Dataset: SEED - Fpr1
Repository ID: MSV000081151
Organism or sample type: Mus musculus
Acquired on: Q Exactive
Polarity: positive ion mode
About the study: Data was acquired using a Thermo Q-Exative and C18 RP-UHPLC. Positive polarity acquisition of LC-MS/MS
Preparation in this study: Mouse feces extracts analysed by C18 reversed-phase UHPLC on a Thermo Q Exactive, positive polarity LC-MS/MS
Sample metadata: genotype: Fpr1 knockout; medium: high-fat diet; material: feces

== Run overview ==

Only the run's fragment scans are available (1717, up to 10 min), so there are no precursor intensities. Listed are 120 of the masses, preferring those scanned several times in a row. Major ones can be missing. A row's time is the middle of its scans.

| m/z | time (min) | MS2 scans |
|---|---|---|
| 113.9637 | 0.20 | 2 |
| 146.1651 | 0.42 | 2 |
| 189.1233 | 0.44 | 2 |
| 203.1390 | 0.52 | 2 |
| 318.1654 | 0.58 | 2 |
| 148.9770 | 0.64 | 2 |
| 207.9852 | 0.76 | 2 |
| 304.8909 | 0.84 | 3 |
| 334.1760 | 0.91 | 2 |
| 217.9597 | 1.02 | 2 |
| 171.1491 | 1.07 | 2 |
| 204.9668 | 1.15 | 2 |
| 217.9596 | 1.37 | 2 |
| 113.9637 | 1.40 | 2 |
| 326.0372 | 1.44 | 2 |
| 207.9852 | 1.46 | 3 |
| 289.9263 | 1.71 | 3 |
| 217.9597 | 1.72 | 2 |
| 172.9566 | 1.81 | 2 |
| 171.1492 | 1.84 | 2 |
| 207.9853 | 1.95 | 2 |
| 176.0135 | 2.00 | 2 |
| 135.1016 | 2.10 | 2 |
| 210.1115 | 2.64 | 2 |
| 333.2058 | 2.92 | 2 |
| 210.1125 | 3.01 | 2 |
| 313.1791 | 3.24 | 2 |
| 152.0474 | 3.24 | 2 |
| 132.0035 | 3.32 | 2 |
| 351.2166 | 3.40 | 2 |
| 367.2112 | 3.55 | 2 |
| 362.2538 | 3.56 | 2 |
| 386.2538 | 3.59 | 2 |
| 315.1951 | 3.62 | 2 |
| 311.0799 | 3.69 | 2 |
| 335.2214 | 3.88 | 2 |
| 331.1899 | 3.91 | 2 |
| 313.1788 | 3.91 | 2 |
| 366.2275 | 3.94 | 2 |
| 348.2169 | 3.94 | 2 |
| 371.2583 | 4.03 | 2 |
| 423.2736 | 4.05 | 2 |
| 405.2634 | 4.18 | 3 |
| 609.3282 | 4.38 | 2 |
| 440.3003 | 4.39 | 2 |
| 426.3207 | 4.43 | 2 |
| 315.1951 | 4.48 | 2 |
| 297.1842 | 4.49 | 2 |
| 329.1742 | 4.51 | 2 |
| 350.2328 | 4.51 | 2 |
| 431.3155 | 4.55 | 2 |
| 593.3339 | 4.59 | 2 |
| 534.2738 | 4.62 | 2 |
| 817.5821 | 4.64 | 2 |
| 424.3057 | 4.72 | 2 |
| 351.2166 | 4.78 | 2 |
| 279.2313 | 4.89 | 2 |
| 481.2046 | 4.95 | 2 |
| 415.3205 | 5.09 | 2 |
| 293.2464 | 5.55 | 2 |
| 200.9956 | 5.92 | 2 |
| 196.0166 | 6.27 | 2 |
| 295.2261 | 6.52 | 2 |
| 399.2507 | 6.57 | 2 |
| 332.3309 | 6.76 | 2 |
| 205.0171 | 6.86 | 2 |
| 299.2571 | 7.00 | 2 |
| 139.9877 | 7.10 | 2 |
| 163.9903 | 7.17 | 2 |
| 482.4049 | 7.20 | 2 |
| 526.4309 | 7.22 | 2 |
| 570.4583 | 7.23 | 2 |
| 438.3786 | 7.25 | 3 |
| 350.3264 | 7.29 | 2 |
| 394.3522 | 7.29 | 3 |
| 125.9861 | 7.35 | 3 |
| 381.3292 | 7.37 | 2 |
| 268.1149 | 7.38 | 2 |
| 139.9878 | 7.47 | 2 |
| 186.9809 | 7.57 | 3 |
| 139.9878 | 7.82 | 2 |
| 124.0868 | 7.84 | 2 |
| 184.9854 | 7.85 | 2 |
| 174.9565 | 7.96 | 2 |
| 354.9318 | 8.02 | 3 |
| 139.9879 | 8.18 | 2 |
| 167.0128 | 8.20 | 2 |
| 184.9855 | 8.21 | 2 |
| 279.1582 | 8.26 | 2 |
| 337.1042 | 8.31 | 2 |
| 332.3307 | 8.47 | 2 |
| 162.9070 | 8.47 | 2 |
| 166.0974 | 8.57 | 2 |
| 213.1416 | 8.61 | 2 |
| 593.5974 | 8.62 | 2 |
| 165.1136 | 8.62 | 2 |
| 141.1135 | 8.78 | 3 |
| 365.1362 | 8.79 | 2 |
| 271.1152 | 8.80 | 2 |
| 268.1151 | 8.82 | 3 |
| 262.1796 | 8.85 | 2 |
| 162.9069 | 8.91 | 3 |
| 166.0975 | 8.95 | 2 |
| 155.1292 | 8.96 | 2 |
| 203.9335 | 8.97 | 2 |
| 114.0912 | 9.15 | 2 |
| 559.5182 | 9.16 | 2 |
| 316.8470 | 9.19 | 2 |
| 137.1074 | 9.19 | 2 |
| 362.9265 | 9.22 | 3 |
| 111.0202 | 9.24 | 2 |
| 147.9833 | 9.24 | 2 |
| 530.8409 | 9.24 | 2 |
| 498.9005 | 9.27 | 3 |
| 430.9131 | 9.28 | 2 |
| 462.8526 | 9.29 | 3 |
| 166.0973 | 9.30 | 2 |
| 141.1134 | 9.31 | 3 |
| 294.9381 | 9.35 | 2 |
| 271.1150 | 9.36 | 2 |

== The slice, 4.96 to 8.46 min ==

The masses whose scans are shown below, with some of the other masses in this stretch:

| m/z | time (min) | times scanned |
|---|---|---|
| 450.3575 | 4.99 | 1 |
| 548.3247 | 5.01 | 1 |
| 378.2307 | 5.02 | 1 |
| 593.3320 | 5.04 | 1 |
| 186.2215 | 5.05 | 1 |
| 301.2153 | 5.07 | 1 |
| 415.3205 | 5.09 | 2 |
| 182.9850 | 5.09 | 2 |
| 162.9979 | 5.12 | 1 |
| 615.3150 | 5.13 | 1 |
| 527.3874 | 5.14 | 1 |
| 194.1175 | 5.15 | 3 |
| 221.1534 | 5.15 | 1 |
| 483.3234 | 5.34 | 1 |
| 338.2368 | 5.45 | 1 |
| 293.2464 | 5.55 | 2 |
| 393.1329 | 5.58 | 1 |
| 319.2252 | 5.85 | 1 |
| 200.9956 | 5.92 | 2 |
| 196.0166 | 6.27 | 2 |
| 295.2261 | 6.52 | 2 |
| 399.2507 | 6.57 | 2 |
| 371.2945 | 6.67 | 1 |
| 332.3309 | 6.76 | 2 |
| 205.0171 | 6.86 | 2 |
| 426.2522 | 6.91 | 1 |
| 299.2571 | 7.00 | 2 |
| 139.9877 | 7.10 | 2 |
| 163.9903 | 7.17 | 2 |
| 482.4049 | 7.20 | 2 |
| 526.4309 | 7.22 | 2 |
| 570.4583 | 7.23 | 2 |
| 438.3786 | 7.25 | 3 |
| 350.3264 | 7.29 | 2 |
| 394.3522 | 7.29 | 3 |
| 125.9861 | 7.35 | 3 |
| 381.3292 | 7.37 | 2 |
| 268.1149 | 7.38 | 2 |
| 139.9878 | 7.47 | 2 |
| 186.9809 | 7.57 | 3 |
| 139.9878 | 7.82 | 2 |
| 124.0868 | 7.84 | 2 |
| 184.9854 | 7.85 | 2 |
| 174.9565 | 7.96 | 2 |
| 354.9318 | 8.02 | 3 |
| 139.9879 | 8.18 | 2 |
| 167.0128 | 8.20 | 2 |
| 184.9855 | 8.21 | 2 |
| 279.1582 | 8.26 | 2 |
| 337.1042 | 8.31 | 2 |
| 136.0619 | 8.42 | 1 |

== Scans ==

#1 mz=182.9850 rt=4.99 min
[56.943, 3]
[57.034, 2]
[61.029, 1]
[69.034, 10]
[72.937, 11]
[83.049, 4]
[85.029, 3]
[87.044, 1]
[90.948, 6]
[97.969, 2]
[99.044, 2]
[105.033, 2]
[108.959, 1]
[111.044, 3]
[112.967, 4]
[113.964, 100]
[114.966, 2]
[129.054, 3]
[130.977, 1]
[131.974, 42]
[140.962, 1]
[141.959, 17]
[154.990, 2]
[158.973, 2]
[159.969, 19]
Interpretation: Reads as inorganic or metal-containing ion. Confidence 0.80.

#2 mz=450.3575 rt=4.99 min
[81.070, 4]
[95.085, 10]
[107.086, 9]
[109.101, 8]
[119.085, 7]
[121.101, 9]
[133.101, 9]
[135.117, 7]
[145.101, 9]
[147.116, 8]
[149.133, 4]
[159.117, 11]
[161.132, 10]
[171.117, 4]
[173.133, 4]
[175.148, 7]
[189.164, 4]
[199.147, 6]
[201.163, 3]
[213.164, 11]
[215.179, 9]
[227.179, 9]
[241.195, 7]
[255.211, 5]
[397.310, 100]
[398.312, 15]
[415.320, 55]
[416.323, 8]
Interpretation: Likely formula C27H44O4 ([M+NH4]+, ion C27H48NO4+). Confidence 0.89. Likely class: Steroids and steroid derivatives.
Candidates for C27H44O4 [M+NH4]+, with the chance of each:
- 3beta,7alpha-Dihydroxy-5-cholestenoate, CC(CCCC(C)C1CCC2C3C(O)C=C4CC(O)CCC4(C)C3CCC12C)C(=O)O: 0.17
- CC(CCCC(C)C1CCC2C3=CCC4CC(O)CCC4(C)C3CC(O)C21C)C(=O)O (in silico): 0.03
- other: 0.80
Peak formulas, by exact mass:
- 415.320 C27H43O3+ (loss of H2O + NH3)
- 397.310 C27H41O2+ (loss of 2 H2O + NH3)
- 241.195 C18H25+
- 227.179 C17H23+
- 215.179 C16H23+
- 213.164 C16H21+
- 189.164 C14H21+
- 175.148 C13H19+
- 171.117 C13H15+
- 161.132 C12H17+
- 159.117 C12H15+
- 149.133 C11H17+
- 147.116 C11H15+
- 145.101 C11H13+
- 135.117 C10H15+
- 133.101 C10H13+
- 121.101 C9H13+
- 119.085 C9H11+
- 109.101 C8H13+
- 107.086 C8H11+
- 95.085 C7H11+

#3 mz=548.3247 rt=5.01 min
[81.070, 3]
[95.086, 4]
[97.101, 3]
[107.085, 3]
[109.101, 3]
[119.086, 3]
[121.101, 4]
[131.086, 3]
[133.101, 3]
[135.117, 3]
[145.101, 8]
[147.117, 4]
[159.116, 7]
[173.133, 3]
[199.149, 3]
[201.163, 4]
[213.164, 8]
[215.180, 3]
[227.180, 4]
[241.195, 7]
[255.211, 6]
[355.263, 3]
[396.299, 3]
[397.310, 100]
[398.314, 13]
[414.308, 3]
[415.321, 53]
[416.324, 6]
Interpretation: Likely formula C27H46O8S ([M+NH4]+, ion C27H50NO8S+).

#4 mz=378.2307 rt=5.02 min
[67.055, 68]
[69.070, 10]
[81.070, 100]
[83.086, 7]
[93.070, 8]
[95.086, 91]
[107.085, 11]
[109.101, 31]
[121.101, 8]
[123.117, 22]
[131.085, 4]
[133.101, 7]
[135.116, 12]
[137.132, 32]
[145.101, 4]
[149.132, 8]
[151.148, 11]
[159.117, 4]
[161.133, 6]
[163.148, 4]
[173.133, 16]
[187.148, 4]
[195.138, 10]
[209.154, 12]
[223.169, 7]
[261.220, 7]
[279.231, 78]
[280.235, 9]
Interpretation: Likely formula C18H32O5S ([M+NH4]+, ion C18H36NO5S+). Confidence 0.81.
Peak formulas, by exact mass:
- 279.231 C18H31O2+
- 223.169 C14H23O2+
- 209.154 C13H21O2+
- 195.138 C12H19O2+
- 187.148 C14H19+
- 173.133 C13H17+
- 161.133 C12H17+
- 151.148 C11H19+
- 149.132 C11H17+
- 137.132 C10H17+
- 135.116 C10H15+
- 133.101 C10H13+
- 123.117 C9H15+
- 121.101 C9H13+
- 109.101 C8H13+
- 107.085 C8H11+
- 95.086 C7H11+
- 93.070 C7H9+
- 83.086 C6H11+
- 81.070 C6H9+
- 69.070 C5H9+
- 67.055 C5H7+

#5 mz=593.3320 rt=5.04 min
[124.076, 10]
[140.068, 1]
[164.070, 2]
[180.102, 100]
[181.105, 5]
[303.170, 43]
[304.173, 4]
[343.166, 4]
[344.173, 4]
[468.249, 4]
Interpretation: Tentatively Urobilinogen, CCC1=C(C)C(Cc2[nH]c(Cc3[nH]c(CC4NC(=O)C(C)=C4CC)c(C)c3CCC(=O)O)c(CCC(=O)O)c2C)NC1=O (C33H44N4O6, [M+H]+). Confidence 0.70.
Candidates for C33H44N4O6 [M+H]+, with the chance of each:
- Urobilinogen, CCC1=C(C)C(Cc2[nH]c(Cc3[nH]c(CC4NC(=O)C(C)=C4CC)c(C)c3CCC(=O)O)c(CCC(=O)O)c2C)NC1=O: 0.70
- CCC1=C(C)C(Cc2[nH]c(Cc3[nH]c(CC4NC(=O)C(CC)=C4C)c(C)c3CCC(=O)O)c(CCC(=O)O)c2C)NC1=O: 0.06
- other: 0.24
Peak formulas, by exact mass:
- 468.249 C26H34N3O5+ (loss of C7H11NO)
- 303.170 C17H23N2O3+
- 180.102 C10H14NO2+
- 124.076 C7H10NO+

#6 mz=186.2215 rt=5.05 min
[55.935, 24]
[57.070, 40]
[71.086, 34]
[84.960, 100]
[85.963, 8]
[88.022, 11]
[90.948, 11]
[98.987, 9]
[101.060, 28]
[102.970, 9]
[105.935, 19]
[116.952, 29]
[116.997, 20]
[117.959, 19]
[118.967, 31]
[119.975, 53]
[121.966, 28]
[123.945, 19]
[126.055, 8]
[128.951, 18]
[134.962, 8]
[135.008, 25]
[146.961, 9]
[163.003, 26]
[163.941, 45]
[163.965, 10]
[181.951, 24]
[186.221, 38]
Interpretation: Composition C12H28N+; not identified further. Some main peaks are unassigned, so the spectrum may be mixed.

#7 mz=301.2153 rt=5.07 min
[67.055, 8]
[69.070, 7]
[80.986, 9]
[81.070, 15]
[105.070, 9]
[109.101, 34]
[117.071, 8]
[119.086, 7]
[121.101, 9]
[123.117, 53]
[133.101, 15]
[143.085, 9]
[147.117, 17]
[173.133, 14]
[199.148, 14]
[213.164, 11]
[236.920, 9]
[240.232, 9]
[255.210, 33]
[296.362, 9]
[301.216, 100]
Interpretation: Composition C20H29O2+; not identified further. Confidence 1.00.
Candidates for C20H28O2 [M+H]+, with the chance of each:
- Grandiflorenic acid, C=C1CC23CCC4C(C)(C(=O)O)CCCC4(C)C2=CCC1C3: 0.16
- C=C(C)C1=CC2=CCC3C(C)(C(=O)O)CCCC3(C)C2CC1: 0.13
- C=CC1=C2C=CC3C(C)(C(=O)O)CCCC3(C)C2CCC1C: 0.07
- C=C1CC2C1CC=C1C2CCC2C(C)(C(=O)O)CCCC12C: 0.03
- other: 0.61
Peak formulas, by exact mass:
- 301.216 C20H29O2+ precursor
- 255.210 C19H27+ (loss of CH2O2)
- 213.164 C16H21+ (loss of C4H8O2)
- 199.148 C15H19+ (loss of C5H10O2)
- 173.133 C13H17+ (loss of C7H12O2)
- 147.117 C11H15+ (loss of C9H14O2)
- 143.085 C11H11+ (loss of C9H18O2)
- 133.101 C10H13+ (loss of C10H16O2)
- 123.117 C9H15+ (loss of C11H14O2)
- 121.101 C9H13+ (loss of C11H16O2)
- 119.086 C9H11+ (loss of C11H18O2)
- 109.101 C8H13+ (loss of C12H16O2)
- 105.070 C8H9+ (loss of C12H20O2)
- 81.070 C6H9+
- 69.070 C5H9+
- 67.055 C5H7+

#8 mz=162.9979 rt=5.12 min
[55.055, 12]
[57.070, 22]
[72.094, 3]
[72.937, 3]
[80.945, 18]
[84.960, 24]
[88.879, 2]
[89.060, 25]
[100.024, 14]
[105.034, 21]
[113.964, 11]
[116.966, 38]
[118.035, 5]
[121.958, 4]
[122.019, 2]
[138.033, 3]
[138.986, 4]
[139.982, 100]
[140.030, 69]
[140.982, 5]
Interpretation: Reads as inorganic or metal-containing ion. Confidence 0.80.

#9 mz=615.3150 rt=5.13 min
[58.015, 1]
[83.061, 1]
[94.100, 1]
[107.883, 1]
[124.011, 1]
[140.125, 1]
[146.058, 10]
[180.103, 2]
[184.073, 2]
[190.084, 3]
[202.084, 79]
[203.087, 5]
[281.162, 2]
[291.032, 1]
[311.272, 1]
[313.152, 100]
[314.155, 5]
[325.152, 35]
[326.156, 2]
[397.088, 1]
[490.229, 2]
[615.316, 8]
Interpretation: [M+Na]+ of C33H44N4O6, probably Urobilinogen, CCC1=C(C)C(Cc2[nH]c(Cc3[nH]c(CC4NC(=O)C(C)=C4CC)c(C)c3CCC(=O)O)c(CCC(=O)O)c2C)NC1=O. Confidence 0.73. Likely class: Tetrapyrroles and derivatives.
Candidates for C33H44N4O6 [M+Na]+, with the chance of each:
- Urobilinogen, CCC1=C(C)C(Cc2[nH]c(Cc3[nH]c(CC4NC(=O)C(C)=C4CC)c(C)c3CCC(=O)O)c(CCC(=O)O)c2C)NC1=O: 0.73
- CCC1=C(C)C(Cc2[nH]c(Cc3[nH]c(CC4NC(=O)C(CC)=C4C)c(C)c3CCC(=O)O)c(CCC(=O)O)c2C)NC1=O: 0.08
- other: 0.19
Peak formulas, by exact mass:
- 615.316 C33H44N4NaO6+ precursor
- 202.084 C10H13NNaO2+
- 146.058 C7H9NNaO+

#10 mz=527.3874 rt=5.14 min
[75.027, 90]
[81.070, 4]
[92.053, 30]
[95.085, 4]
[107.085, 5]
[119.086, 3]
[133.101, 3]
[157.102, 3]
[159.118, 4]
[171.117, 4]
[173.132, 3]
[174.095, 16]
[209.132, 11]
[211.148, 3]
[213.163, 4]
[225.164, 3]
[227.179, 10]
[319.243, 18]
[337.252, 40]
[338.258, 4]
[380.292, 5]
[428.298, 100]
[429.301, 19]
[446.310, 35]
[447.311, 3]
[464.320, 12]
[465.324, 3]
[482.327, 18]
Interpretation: Likely formula C29H51NO4S ([M+NH4]+, ion C29H55N2O4S+). Confidence 0.72. Likely class: Steroids and steroid derivatives.
Peak formulas, by exact mass:
- 464.320 C27H46NO3S+
- 446.310 C27H44NO2S+
- 428.298 C27H42NOS+
- 337.252 C16H37N2O3S+ (loss of C13H18O)
- 319.243 C16H35N2O2S+
- 227.179 C17H23+
- 213.163 C16H21+
- 174.095 C8H16NOS+
- 159.118 C12H15+
- 107.085 C8H11+
- 92.053 C3H10NS+
- 81.070 C6H9+
- 75.027 C3H7S+

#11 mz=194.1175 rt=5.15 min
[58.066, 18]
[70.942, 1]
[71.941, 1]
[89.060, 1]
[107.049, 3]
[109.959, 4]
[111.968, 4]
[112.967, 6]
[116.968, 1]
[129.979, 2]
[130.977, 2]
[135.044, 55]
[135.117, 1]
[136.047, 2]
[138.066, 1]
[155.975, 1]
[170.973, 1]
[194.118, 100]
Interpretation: Composition C11H16NO2+; not identified further. A better scan would help confirm this. Confidence 0.98.
Peak formulas, by exact mass:
- 194.118 C11H16NO2+ precursor
- 135.044 C8H7O2+ (loss of C3H9N)
- 107.049 C7H7O+ (loss of C4H9NO)
- 58.066 C3H8N+ (loss of C8H8O2)

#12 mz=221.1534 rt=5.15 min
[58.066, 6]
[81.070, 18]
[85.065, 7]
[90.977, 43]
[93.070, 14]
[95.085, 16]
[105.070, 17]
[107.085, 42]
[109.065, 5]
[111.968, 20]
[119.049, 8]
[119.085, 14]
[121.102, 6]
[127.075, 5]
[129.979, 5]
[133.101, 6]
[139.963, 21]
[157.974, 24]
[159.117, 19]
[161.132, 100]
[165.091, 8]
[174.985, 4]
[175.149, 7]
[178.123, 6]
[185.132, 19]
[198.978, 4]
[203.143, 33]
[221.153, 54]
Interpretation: Likely formula C14H20O2 ([M+H]+, ion C14H21O2+). Confidence 0.82.
Peak formulas, by exact mass:
- 221.153 C14H21O2+ precursor
- 203.143 C14H19O+ (loss of H2O)
- 185.132 C14H17+ (loss of 2 H2O)
- 175.149 C13H19+ (loss of CH2O2)
- 165.091 C10H13O2+ (loss of C4H8)
- 161.132 C12H17+ (loss of C2H4O2)
- 159.117 C12H15+ (loss of C2H6O2)
- 133.101 C10H13+ (loss of C4H8O2)
- 127.075 C7H11O2+ (loss of C7H10)
- 121.102 C9H13+ (loss of C5H8O2)
- 119.085 C9H11+ (loss of C5H10O2)
- 119.049 C8H7O+ (loss of C6H14O)
- 109.065 C7H9O+ (loss of C7H12O)
- 107.085 C8H11+ (loss of C6H10O2)
- 105.070 C8H9+ (loss of C6H12O2)
- 95.085 C7H11+ (loss of C7H10O2)
- 93.070 C7H9+ (loss of C7H12O2)
- 85.065 C5H9O+ (loss of C9H12O)
- 81.070 C6H9+ (loss of C8H12O2)

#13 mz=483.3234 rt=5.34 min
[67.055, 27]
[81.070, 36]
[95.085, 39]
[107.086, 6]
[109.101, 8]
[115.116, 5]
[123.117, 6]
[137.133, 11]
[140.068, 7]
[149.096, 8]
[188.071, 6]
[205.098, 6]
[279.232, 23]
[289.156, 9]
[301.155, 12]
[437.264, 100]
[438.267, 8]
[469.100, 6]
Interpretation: Ion formula probably C29H43N2O4+. A better scan would help confirm this. Confidence 0.79.
Peak formulas, by exact mass:
- 301.155 C17H21N2O3+ (loss of C12H22O)
- 289.156 C16H21N2O3+ (loss of C13H22O)
- 279.232 C18H31O2+
- 205.098 C11H13N2O2+
- 188.071 C11H10NO2+
- 149.096 C10H13O+
- 137.133 C10H17+
- 123.117 C9H15+
- 109.101 C8H13+
- 107.086 C8H11+
- 95.085 C7H11+
- 81.070 C6H9+
- 67.055 C5H7+

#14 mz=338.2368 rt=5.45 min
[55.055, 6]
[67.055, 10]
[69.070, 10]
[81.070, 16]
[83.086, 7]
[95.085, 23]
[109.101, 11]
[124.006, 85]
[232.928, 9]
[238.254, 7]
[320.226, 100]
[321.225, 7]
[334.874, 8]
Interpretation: Likely formula C16H35NO4S ([M+H]+, ion C16H36NO4S+). Confidence 0.97.
Candidates for C16H35NO4S [M+H]+, with the chance of each:
- CCCCCCCCCCCCCC(O)C(N)CS(=O)(=O)O (in silico): 0.14
- CCCCCCCCCCCCC(O)CC(N)CS(=O)(=O)O (in silico): 0.04
- other: 0.82
Peak formulas, by exact mass:
- 320.226 C16H34NO3S+ (loss of H2O)
- 238.254 C16H32N+
- 124.006 C2H6NO3S+
- 109.101 C8H13+
- 95.085 C7H11+
- 83.086 C6H11+
- 81.070 C6H9+
- 69.070 C5H9+
- 67.055 C5H7+
- 55.055 C4H7+

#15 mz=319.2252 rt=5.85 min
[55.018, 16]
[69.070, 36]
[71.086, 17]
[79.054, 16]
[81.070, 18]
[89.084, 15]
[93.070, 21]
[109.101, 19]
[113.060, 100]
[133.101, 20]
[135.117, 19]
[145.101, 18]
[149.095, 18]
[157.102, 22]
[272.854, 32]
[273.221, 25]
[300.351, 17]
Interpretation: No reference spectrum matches. No formula scored well. Losses from the precursor: CH2O2 to 273.221. Small ions: 145.101 C11H13+, 135.117 C10H15+, 133.101 C10H13+, 113.060 C6H9O2+, 109.101 C8H13+, 93.070 C7H9+, 81.070 C6H9+, 79.054 C6H7+, 71.086 C5H11+, 69.070 C5H9+, 55.018 C3H3O+.

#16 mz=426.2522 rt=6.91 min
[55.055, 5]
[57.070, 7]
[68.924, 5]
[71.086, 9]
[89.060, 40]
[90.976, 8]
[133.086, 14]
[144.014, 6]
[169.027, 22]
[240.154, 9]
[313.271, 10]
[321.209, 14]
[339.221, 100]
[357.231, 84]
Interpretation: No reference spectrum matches. No formula scored well. Small ions: 89.060 C4H9O2+, 71.086 C5H11+, 57.070 C4H9+, 55.055 C4H7+.

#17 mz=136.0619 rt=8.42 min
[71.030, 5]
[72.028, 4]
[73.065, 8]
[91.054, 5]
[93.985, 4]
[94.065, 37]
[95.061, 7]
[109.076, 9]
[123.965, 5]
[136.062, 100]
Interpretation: Ion formula probably C5H6N5+. The call may need more than this one scan.

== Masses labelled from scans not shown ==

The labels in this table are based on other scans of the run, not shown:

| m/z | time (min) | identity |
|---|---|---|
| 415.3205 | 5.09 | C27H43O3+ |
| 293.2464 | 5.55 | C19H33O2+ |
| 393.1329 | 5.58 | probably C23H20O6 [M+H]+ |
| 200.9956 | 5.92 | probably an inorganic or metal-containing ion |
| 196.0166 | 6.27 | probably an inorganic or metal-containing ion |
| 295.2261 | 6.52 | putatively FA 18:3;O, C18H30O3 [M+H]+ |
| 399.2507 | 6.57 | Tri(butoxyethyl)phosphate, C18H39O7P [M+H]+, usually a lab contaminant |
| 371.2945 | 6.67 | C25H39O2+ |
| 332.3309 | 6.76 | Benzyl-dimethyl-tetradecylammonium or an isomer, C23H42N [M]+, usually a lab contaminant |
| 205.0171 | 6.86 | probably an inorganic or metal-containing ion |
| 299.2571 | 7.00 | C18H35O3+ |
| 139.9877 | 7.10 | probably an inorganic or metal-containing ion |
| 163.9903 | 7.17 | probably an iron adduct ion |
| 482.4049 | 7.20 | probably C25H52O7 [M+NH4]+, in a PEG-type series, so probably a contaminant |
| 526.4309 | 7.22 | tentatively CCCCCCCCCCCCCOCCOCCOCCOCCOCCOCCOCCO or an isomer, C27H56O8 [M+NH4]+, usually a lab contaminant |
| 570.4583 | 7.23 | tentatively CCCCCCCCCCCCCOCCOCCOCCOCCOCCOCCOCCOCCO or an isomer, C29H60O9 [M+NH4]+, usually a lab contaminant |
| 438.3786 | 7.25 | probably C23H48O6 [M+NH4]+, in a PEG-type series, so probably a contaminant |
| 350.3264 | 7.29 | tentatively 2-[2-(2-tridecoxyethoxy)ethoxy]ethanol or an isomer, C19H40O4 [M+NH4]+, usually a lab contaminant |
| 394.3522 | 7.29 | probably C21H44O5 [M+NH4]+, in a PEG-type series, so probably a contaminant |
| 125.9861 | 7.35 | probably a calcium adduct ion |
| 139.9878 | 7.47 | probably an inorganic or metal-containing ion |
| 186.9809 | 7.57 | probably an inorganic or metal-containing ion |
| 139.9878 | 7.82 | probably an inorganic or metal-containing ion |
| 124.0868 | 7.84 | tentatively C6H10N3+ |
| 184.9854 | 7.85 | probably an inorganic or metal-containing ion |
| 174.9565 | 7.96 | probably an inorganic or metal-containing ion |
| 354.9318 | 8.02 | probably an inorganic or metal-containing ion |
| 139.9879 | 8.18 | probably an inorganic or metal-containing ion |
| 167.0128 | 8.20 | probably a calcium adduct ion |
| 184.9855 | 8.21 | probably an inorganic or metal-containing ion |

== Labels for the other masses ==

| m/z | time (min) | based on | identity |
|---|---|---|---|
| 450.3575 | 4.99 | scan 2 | probably C27H44O4 [M+NH4]+ |
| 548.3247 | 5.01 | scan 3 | probably C27H46O8S [M+NH4]+ |
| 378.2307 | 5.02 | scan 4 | probably C18H32O5S [M+NH4]+ |
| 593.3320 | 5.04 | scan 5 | tentatively Urobilinogen, C33H44N4O6 [M+H]+ |
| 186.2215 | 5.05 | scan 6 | probably C12H28N+ (the spectrum may be mixed) |
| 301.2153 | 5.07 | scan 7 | C20H29O2+ |
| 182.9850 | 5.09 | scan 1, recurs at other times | probably an inorganic or metal-containing ion (perhaps background, or a peak's tail) |
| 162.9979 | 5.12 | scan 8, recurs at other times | probably an inorganic or metal-containing ion (perhaps background, or a peak's tail) |
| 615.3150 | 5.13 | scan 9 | likely Urobilinogen, C33H44N4O6 [M+Na]+ |
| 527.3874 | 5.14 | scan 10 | probably C29H51NO4S [M+NH4]+ |
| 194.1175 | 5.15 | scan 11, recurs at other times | probably C11H16NO2+ (perhaps background, or a peak's tail) |
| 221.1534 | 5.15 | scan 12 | probably C14H20O2 [M+H]+ |
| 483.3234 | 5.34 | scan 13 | tentatively C29H43N2O4+ |
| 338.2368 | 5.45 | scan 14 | probably C16H35NO4S [M+H]+ |
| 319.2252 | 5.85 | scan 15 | unassigned |
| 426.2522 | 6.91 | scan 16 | unassigned |
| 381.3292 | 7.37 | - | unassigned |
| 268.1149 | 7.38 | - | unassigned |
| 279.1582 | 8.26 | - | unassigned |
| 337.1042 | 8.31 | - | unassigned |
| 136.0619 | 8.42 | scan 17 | tentatively C5H6N5+ |